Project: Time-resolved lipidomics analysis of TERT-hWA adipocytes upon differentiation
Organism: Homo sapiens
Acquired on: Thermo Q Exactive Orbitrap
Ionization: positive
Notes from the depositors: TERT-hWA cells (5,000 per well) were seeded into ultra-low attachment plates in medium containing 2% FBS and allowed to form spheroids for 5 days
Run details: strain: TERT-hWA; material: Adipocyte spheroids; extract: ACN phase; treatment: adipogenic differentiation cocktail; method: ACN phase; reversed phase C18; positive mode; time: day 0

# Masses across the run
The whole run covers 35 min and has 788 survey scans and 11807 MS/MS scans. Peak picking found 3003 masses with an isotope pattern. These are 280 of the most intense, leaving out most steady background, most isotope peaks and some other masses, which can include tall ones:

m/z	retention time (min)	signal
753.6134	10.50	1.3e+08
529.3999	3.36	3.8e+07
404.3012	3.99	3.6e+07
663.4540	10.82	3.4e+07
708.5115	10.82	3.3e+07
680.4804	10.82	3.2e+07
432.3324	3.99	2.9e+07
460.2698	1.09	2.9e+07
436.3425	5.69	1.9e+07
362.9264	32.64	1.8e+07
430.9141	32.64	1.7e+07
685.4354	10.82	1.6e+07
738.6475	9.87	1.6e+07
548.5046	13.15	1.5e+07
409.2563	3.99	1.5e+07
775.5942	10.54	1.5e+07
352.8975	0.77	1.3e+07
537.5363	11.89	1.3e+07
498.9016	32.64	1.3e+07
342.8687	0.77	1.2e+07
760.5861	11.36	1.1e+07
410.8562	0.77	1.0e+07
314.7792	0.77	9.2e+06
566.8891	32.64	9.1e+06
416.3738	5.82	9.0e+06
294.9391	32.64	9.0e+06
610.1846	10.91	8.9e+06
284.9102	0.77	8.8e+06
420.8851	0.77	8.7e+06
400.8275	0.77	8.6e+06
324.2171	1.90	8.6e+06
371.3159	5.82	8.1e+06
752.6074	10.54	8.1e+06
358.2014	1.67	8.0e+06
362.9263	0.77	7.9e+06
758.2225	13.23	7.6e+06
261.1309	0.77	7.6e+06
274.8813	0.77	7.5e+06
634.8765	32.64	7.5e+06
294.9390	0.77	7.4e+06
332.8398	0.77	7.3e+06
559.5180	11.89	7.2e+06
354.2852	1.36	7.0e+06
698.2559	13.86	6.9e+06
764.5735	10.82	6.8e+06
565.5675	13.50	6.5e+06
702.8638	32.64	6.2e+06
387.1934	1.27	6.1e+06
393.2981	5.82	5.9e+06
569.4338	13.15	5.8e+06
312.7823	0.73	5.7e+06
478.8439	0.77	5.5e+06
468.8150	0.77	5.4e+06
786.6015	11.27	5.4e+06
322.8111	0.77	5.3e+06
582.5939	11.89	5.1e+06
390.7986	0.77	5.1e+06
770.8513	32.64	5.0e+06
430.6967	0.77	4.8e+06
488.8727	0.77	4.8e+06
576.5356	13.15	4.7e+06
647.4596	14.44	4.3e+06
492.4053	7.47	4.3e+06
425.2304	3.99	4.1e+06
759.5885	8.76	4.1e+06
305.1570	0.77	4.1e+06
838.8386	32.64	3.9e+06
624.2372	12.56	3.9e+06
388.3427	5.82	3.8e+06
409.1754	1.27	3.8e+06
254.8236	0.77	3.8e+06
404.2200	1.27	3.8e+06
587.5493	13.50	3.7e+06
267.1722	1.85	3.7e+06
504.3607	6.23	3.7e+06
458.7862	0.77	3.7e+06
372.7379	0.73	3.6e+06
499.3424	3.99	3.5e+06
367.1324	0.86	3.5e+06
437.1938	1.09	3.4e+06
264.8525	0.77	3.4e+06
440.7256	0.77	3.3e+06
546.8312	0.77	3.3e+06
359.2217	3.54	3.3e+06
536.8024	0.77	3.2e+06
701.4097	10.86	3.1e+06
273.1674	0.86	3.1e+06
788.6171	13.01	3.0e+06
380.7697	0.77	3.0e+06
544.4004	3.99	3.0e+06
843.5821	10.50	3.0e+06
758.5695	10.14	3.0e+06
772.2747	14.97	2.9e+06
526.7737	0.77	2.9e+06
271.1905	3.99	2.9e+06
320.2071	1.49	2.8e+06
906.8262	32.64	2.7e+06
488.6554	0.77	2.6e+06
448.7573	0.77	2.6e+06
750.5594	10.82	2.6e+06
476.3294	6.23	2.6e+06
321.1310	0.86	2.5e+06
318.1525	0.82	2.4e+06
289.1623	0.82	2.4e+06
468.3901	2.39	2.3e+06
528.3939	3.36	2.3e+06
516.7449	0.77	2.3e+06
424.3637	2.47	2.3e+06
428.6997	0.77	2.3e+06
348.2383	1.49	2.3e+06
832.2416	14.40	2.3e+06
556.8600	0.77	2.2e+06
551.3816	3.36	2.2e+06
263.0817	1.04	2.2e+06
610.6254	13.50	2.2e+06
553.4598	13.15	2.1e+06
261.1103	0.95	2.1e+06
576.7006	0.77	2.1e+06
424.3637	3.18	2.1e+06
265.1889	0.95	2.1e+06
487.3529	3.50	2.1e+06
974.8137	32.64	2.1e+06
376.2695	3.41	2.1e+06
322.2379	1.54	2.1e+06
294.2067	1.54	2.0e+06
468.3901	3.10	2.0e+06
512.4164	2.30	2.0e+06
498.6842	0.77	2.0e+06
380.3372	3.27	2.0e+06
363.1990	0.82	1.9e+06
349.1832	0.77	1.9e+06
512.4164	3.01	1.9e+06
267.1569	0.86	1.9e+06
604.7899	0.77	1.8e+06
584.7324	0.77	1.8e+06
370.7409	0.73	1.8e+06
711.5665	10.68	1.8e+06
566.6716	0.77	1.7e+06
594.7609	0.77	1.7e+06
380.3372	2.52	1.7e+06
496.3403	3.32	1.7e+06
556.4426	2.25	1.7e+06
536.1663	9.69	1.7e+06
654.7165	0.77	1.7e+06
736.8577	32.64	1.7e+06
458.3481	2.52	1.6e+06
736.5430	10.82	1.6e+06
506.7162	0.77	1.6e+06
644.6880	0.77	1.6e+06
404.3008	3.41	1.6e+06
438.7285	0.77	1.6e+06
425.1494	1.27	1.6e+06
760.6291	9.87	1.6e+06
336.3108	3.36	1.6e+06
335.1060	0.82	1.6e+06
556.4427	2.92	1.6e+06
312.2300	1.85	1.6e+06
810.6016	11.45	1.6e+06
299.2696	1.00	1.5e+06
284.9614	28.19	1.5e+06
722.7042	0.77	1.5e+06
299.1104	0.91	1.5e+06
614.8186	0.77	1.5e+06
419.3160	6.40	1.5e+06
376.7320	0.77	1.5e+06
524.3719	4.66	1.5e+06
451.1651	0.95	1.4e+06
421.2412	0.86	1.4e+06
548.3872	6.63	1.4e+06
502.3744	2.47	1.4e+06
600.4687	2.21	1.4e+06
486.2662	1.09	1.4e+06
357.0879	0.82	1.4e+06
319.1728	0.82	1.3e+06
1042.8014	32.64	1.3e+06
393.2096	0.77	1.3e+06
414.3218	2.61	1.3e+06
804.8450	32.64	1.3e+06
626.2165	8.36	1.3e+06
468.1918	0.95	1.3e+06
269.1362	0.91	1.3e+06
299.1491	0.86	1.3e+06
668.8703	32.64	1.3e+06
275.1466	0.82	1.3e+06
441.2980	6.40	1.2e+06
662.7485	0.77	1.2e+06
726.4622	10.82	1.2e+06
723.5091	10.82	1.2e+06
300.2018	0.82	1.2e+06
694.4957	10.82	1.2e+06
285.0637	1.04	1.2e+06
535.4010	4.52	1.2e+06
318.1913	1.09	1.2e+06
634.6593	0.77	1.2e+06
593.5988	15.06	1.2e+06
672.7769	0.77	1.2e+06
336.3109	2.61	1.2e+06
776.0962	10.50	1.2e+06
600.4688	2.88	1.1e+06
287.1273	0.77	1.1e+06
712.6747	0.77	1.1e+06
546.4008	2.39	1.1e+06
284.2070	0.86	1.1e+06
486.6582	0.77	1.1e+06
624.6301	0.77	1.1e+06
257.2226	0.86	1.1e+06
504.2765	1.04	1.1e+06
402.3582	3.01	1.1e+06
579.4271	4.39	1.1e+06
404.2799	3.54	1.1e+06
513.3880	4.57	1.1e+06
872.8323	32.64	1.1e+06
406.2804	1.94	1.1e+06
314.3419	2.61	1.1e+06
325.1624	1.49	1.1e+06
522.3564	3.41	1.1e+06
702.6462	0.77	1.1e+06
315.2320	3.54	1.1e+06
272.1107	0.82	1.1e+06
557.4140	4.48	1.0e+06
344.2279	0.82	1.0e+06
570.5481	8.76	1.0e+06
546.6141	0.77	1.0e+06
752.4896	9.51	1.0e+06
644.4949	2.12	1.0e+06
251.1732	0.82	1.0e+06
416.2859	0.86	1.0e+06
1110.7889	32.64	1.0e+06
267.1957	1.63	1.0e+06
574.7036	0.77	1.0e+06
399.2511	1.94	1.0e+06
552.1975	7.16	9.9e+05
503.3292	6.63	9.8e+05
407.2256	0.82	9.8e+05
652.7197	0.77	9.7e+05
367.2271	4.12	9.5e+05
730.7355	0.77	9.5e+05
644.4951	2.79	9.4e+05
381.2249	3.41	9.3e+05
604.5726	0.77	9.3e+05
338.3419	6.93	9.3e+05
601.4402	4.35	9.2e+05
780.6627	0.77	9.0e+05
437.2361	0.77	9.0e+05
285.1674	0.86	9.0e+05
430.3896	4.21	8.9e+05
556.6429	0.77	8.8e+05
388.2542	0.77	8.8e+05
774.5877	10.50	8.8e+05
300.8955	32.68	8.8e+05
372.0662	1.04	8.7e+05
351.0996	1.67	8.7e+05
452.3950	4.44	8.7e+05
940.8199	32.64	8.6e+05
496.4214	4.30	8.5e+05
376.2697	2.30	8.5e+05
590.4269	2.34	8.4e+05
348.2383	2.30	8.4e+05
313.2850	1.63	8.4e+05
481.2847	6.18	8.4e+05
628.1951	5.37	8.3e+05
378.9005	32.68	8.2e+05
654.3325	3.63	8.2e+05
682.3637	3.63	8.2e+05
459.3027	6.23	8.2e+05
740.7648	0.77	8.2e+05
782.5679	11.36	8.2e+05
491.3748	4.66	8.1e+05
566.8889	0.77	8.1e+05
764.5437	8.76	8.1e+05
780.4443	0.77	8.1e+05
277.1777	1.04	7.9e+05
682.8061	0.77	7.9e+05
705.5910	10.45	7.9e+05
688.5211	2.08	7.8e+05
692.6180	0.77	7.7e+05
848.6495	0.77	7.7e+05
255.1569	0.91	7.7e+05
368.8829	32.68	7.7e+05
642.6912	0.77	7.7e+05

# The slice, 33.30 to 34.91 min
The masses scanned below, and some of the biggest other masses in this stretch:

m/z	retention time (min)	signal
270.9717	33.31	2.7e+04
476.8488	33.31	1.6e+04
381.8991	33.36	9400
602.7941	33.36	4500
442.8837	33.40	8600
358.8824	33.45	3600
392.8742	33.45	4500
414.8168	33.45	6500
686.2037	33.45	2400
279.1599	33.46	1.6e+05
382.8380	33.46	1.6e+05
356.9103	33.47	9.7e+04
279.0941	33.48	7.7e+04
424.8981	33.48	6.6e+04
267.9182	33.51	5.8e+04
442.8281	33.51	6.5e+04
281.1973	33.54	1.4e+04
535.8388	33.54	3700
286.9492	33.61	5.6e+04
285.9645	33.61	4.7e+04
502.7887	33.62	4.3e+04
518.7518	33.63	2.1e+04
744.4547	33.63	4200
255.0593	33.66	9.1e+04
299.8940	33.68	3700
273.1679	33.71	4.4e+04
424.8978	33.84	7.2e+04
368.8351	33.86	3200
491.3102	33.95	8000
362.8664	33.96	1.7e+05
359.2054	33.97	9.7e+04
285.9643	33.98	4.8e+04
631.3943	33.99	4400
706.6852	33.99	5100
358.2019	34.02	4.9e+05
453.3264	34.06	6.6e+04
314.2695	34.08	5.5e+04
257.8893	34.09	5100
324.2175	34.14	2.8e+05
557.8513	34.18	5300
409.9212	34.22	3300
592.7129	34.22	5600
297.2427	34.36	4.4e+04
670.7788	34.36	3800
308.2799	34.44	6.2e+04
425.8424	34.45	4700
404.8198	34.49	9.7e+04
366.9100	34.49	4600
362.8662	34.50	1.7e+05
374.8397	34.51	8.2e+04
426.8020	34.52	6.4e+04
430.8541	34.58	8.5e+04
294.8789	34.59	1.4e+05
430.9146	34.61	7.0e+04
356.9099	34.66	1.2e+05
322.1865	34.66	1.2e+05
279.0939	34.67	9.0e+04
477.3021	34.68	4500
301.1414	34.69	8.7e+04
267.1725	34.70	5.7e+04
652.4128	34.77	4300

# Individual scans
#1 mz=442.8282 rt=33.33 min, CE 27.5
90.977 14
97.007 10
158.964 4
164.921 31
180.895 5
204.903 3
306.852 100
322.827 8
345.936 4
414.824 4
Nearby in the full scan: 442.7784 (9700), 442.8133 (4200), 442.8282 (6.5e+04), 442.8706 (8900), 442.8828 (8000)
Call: Likely inorganic or metal-containing ion. (p = 0.80)

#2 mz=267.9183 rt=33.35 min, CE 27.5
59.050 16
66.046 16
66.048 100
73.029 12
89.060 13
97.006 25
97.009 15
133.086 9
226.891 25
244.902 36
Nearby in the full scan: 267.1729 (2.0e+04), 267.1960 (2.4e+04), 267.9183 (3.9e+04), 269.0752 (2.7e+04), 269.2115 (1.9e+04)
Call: Likely inorganic or metal-containing ion. This scan alone may not settle the call. (p = 0.78) The spectrum may be mixed.

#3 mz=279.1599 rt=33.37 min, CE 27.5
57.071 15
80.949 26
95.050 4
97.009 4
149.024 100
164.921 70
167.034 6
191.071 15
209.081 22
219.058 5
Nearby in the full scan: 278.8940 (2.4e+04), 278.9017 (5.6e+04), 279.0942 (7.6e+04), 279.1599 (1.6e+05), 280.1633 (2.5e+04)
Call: Tentative composition C16H23O4+. (p = 0.86) Likely class: Benzene and substituted derivatives. This scan alone may not settle the call. The spectrum may be mixed.
Annotated peaks:
- 57.071 C4H9+
- 95.050 C6H7O+
- 149.024 C8H5O3+
- 167.034 C8H7O4+
- 191.071 C11H11O3+ loss of C5H12O
- 209.081 C11H13O4+ loss of C5H10

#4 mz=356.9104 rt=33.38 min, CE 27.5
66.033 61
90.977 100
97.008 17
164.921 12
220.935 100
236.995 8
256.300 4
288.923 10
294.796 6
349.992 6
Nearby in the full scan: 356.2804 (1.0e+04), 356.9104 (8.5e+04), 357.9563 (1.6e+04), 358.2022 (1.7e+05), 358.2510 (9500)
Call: Likely inorganic or metal-containing ion. This scan alone may not settle the call. (p = 0.78)

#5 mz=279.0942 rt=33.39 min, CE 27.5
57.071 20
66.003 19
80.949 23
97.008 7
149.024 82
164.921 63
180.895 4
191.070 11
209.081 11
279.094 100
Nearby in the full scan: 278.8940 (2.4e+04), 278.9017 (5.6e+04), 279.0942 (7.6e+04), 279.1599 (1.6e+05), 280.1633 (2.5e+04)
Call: Tentative composition C18H16OP+. Much of the strong signal is not assigned to this ion. The spectrum may be mixed.

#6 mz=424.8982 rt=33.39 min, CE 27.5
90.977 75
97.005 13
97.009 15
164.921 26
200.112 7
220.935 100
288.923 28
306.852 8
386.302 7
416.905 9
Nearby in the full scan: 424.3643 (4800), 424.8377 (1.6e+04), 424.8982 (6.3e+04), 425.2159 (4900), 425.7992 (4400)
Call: Likely inorganic or metal-containing ion. This scan alone may not settle the call. (p = 0.78)

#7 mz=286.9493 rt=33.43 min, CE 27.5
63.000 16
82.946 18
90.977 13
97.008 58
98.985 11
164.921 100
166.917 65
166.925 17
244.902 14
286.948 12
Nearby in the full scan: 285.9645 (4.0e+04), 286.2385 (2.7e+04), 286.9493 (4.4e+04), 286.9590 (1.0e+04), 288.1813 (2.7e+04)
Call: Likely inorganic or metal-containing ion. (p = 0.80) The spectrum may be mixed.

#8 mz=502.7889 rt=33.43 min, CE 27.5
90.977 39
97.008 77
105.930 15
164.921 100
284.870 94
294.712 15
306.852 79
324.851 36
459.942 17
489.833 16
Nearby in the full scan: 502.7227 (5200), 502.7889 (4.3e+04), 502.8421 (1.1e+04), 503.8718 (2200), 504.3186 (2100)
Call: Likely inorganic or metal-containing ion. (p = 0.80)

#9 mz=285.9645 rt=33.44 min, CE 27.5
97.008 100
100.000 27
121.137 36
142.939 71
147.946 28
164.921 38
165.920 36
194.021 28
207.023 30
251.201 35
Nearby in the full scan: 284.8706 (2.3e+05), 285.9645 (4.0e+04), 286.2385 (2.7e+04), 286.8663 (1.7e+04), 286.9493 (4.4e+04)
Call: Likely inorganic or metal-containing ion. This scan alone may not settle the call. (p = 0.78) The spectrum may be mixed.

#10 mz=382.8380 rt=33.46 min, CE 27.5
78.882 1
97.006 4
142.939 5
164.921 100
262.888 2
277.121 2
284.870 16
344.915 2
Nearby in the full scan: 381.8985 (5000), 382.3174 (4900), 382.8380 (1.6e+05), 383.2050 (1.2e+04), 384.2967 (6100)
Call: Likely inorganic or metal-containing ion. (p = 0.80)

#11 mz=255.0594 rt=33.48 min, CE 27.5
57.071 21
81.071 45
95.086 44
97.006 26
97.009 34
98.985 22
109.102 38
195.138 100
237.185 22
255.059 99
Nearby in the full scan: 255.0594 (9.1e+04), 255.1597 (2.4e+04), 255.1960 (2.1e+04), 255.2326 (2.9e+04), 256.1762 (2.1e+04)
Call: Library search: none. No formula scored well.

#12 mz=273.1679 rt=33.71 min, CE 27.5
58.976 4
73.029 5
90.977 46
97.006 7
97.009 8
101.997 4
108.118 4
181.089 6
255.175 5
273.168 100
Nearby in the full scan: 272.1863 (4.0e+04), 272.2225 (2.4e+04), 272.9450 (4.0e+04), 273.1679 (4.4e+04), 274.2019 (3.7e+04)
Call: The ion is C12H26NaO5+. This ion alone may not settle the call. The spectrum may be mixed.

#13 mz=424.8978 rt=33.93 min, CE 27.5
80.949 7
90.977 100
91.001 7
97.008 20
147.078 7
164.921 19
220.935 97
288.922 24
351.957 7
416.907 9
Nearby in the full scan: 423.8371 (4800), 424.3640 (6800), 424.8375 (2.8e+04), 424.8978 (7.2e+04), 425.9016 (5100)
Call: Likely inorganic or metal-containing ion. (p = 0.80)

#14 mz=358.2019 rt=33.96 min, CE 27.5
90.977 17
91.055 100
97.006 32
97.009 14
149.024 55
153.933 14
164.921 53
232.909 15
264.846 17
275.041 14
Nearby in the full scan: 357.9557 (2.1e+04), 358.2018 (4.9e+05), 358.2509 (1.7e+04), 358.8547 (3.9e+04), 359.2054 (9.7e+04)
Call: Tentative composition C21H28NO4+. Much of the strong signal is not assigned to this ion.

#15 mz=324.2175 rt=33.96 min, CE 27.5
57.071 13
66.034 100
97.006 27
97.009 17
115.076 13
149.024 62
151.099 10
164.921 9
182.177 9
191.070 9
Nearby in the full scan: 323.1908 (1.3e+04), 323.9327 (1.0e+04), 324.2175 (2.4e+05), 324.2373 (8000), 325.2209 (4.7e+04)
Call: The ion is C18H30NO4+. (p = 0.94). Likely class: Benzene and substituted derivatives. This scan alone may not settle the call.
Annotated peaks:
- 57.071 C4H9+
- 115.076 C6H11O2+
- 149.024 C8H5O3+
- 151.099 C9H13NO+•

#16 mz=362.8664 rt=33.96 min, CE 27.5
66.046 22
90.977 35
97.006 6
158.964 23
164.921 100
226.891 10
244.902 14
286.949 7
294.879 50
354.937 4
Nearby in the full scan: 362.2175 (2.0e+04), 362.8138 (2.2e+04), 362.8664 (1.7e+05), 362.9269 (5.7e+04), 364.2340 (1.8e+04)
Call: Likely inorganic or metal-containing ion. (p = 0.80)

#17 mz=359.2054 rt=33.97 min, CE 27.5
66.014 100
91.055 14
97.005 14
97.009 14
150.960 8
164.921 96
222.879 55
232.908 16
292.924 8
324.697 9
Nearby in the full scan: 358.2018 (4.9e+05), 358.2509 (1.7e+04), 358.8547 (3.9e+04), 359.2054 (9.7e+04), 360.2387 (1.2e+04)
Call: Tentative composition C21H28NO4+. What was isolated is the M+1 isotope of that ion.

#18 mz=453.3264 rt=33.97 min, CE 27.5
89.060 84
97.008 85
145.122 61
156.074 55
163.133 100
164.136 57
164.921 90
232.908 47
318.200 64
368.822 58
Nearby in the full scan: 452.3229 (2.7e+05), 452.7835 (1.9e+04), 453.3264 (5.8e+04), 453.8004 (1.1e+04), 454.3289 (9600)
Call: The ion is C22H46NO8+. What was isolated is the M+1 isotope of that ion.

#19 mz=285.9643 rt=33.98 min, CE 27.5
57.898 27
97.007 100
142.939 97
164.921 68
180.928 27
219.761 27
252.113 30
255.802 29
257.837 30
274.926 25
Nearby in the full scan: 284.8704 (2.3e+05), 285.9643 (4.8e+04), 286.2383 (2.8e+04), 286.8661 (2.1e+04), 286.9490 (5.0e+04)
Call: Likely inorganic or metal-containing ion. (p = 0.65) The spectrum may be mixed.

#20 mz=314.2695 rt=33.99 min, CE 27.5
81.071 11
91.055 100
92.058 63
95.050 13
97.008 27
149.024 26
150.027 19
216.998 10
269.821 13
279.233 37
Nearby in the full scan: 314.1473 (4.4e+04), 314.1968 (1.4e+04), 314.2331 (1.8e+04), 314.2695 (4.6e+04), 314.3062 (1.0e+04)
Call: A weak lead: FA 18:2;O, C18H32O3, [M+NH4]+. (p = 0.50) The spectrum may be mixed.
Annotated peaks:
- 81.071 C6H9+
- 91.055 C7H7+
- 95.050 C6H7O+
- 279.233 C18H31O2+ loss of H2O + NH3

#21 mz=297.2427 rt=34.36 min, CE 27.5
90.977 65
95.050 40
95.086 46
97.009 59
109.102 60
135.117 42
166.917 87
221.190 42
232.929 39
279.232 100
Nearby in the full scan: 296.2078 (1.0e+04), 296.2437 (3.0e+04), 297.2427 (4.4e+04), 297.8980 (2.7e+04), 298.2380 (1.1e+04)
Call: The ion is C18H33O3+. The spectrum may be mixed.

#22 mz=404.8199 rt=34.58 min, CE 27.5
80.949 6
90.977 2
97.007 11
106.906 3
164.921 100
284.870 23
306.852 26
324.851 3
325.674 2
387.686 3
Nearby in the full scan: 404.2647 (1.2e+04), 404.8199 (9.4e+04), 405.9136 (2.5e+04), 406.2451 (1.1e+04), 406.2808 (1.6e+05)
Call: Likely inorganic or metal-containing ion. (p = 0.80)

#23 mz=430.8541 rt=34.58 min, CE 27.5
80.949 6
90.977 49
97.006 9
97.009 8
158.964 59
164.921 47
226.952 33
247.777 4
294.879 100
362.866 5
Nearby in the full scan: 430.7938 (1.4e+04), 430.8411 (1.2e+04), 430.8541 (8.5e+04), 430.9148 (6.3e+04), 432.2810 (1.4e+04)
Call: Likely inorganic or metal-containing ion. (p = 0.80) The spectrum may be mixed.

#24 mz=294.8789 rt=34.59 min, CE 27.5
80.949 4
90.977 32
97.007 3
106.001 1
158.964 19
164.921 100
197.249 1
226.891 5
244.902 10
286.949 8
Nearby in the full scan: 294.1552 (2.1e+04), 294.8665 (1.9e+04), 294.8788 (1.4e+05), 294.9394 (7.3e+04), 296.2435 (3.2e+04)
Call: Likely inorganic or metal-containing ion. (p = 0.80)

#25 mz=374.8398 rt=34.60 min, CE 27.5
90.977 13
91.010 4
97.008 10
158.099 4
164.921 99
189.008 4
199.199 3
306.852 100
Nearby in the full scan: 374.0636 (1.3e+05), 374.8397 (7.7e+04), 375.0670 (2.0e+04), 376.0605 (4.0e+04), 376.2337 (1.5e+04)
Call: Likely inorganic or metal-containing ion. (p = 0.80)

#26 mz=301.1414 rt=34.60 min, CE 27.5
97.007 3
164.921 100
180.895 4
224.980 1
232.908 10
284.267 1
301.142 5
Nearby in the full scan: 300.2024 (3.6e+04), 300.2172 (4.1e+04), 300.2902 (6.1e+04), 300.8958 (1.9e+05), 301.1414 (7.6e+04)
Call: The ion is C16H22NaO4+. This ion alone may not settle the call. Much of the strong signal is not assigned to this ion. The spectrum may be mixed.

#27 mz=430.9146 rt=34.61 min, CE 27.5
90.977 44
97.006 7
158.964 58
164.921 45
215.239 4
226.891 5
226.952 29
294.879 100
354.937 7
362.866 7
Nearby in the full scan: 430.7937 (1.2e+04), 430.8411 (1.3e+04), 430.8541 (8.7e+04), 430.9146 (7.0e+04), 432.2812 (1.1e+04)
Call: Likely salt cluster ion. (p = 0.80) The spectrum may be mixed.

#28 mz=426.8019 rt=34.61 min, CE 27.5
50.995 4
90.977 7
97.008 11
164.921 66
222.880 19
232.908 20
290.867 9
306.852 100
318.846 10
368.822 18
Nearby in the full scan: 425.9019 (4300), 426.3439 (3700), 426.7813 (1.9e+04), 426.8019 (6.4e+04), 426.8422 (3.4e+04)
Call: Likely inorganic or metal-containing ion. (p = 0.80)

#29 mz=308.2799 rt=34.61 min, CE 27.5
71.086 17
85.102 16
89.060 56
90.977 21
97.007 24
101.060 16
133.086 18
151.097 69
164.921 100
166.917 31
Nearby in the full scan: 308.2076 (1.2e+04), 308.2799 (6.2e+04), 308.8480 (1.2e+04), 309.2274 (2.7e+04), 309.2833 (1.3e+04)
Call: C16H38NO4+; most likely C16H34O4 as [M+NH4]+. No structure assigned. (p = 0.85). Likely class: Organooxygen compounds.
Annotated peaks:
- 71.086 C5H11+
- 85.102 C6H13+
- 101.060 C5H9O2+
- 151.097 C6H15O4+
Ranked candidates for C16H34O4 [M+NH4]+:
- 0.21 2-[2-(2-decoxyethoxy)ethoxy]ethanol, CCCCCCCCCCOCCOCCOCCO
- 0.16 2-[2-(2-decan-2-yloxyethoxy)ethoxy]ethanol, CCCCCCCCC(C)OCCOCCOCCO
- 0.03 2-[2-[2-(3-methylnonoxy)ethoxy]ethoxy]ethanol, CCCCCCC(C)CCOCCOCCOCCO
- 0.03 2-[2-(2-decan-3-yloxyethoxy)ethoxy]ethanol, CCCCCCCC(CC)OCCOCCOCCO
- 0.57 something else

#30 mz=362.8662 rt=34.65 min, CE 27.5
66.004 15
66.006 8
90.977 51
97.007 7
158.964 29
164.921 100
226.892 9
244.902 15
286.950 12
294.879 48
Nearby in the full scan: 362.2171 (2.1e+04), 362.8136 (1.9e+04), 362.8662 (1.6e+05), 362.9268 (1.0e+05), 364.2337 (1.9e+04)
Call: Likely inorganic or metal-containing ion. (p = 0.80)

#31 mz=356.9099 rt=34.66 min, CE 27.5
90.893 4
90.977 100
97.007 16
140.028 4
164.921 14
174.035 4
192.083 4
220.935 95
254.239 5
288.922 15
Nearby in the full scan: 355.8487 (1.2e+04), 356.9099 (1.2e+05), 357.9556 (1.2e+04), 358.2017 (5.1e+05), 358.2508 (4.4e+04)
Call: Likely inorganic or metal-containing ion. This scan alone may not settle the call. (p = 0.78)

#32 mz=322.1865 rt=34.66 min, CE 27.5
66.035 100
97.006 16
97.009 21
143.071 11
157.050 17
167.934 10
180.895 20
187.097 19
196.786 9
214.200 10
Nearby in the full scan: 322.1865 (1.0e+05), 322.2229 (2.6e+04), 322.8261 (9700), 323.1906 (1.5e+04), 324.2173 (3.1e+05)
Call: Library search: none. No formula scored well. By mass alone: 143.071 C7H11O3+.

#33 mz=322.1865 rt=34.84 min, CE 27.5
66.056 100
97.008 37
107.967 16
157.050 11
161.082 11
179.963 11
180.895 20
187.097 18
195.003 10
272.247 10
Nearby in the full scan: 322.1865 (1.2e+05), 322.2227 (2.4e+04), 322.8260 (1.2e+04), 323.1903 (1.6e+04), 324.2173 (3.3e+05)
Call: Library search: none. No formula scored well. By mass alone: 161.082 C7H13O4+.

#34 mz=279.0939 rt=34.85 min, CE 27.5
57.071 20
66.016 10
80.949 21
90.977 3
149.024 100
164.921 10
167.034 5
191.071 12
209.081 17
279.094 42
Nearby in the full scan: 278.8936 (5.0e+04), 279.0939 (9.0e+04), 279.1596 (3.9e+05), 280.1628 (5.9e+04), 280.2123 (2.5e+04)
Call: Tentative composition C18H16OP+. Much of the strong signal is not assigned to this ion. The spectrum may be mixed.

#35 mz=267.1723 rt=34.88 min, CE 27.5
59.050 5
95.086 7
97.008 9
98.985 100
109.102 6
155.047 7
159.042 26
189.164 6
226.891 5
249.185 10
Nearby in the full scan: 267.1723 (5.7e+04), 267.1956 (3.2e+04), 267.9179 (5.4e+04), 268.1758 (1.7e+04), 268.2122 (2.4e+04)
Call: [M+H]+ of C12H27O4P; probably Tributyl phosphate, CCCCOP(=O)(OCCCC)OCCCC or a near isomer. (p = 0.72) Likely class: Organic phosphoric acids and derivatives. The spectrum may be mixed.
Annotated peaks:
- 59.050 C3H7O+
- 95.086 C7H11+
- 98.985 H4O4P+
- 109.102 C8H13+
- 155.047 C4H12O4P+
Ranked candidates for C12H27O4P [M+H]+:
- 0.38 Tributyl phosphate, CCCCOP(=O)(OCCCC)OCCCC
- 0.04 Triisobutyl phosphate, CC(C)COP(=O)(OCC(C)C)OCC(C)C
- 0.58 something else

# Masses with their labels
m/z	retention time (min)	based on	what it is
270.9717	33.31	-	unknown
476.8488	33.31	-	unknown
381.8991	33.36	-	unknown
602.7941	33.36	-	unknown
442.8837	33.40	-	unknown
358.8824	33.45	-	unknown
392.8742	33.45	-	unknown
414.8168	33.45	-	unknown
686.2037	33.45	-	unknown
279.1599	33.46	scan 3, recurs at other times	tentatively C16H23O4+ (the spectrum may be mixed) (perhaps background, or a peak's tail)
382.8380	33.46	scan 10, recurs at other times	probably an inorganic or metal-containing ion (perhaps background, or a peak's tail)
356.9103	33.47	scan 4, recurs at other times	probably an inorganic or metal-containing ion (perhaps background, or a peak's tail)
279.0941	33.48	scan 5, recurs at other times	tentatively C18H16OP+ (the spectrum may be mixed) (perhaps background, or a peak's tail)
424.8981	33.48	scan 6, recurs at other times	probably an inorganic or metal-containing ion (perhaps background, or a peak's tail)
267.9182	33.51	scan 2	probably an inorganic or metal-containing ion
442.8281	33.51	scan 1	probably an inorganic or metal-containing ion
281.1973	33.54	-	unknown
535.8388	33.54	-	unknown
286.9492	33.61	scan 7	probably an inorganic or metal-containing ion
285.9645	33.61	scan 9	probably an inorganic or metal-containing ion
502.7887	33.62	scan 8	probably an inorganic or metal-containing ion
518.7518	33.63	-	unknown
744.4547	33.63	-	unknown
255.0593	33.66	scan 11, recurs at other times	unknown (perhaps background, or a peak's tail)
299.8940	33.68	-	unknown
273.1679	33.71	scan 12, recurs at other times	probably C12H26NaO5+ (the spectrum may be mixed) (perhaps background, or a peak's tail)
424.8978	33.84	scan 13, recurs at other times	probably an inorganic or metal-containing ion (perhaps background, or a peak's tail)
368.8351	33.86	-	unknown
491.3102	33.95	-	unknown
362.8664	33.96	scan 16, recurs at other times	probably an inorganic or metal-containing ion (perhaps background, or a peak's tail)
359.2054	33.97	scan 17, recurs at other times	perhaps an isotope peak of C21H28NO4+ (perhaps background, or a peak's tail)
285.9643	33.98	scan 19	probably an inorganic or metal-containing ion
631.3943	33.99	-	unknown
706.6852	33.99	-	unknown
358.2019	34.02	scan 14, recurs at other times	tentatively C21H28NO4+ (the spectrum may be mixed) (perhaps background, or a peak's tail)
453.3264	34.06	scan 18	perhaps an isotope peak of C22H46NO8+
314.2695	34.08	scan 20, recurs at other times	tentatively FA 18:2;O, C18H32O3 [M+NH4]+ (the spectrum may be mixed) (perhaps background, or a peak's tail)
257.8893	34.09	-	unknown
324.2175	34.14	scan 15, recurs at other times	probably C18H30NO4+ (perhaps background, or a peak's tail)
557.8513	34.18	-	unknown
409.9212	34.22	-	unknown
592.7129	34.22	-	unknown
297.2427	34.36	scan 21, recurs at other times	probably C18H33O3+ (the spectrum may be mixed) (perhaps background, or a peak's tail)
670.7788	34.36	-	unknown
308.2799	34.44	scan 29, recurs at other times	probably C16H34O4 [M+NH4]+ (perhaps background, or a peak's tail)
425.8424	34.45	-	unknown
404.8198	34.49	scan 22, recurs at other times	probably an inorganic or metal-containing ion (perhaps background, or a peak's tail)
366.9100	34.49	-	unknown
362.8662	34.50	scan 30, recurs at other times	probably an inorganic or metal-containing ion (perhaps background, or a peak's tail)
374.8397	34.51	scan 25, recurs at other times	probably an inorganic or metal-containing ion (perhaps background, or a peak's tail)
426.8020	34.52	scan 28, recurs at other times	probably an inorganic or metal-containing ion (perhaps background, or a peak's tail)
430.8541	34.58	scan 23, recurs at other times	probably an inorganic or metal-containing ion (perhaps background, or a peak's tail)
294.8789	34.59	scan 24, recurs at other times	probably an inorganic or metal-containing ion (perhaps background, or a peak's tail)
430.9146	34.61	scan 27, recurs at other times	probably a salt cluster ion (perhaps background, or a peak's tail)
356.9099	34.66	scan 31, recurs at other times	probably an inorganic or metal-containing ion (perhaps background, or a peak's tail)
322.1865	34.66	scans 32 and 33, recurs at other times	unknown (perhaps background, or a peak's tail)
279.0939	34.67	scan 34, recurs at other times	tentatively C18H16OP+ (the spectrum may be mixed) (perhaps background, or a peak's tail)
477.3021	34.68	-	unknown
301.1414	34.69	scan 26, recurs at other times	probably C16H22NaO4+ (the spectrum may be mixed) (perhaps background, or a peak's tail)
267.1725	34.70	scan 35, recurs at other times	likely Tributyl phosphate or an isomer, C12H27O4P [M+H]+ (the spectrum may be mixed), usually a lab contaminant (perhaps background, or a peak's tail)
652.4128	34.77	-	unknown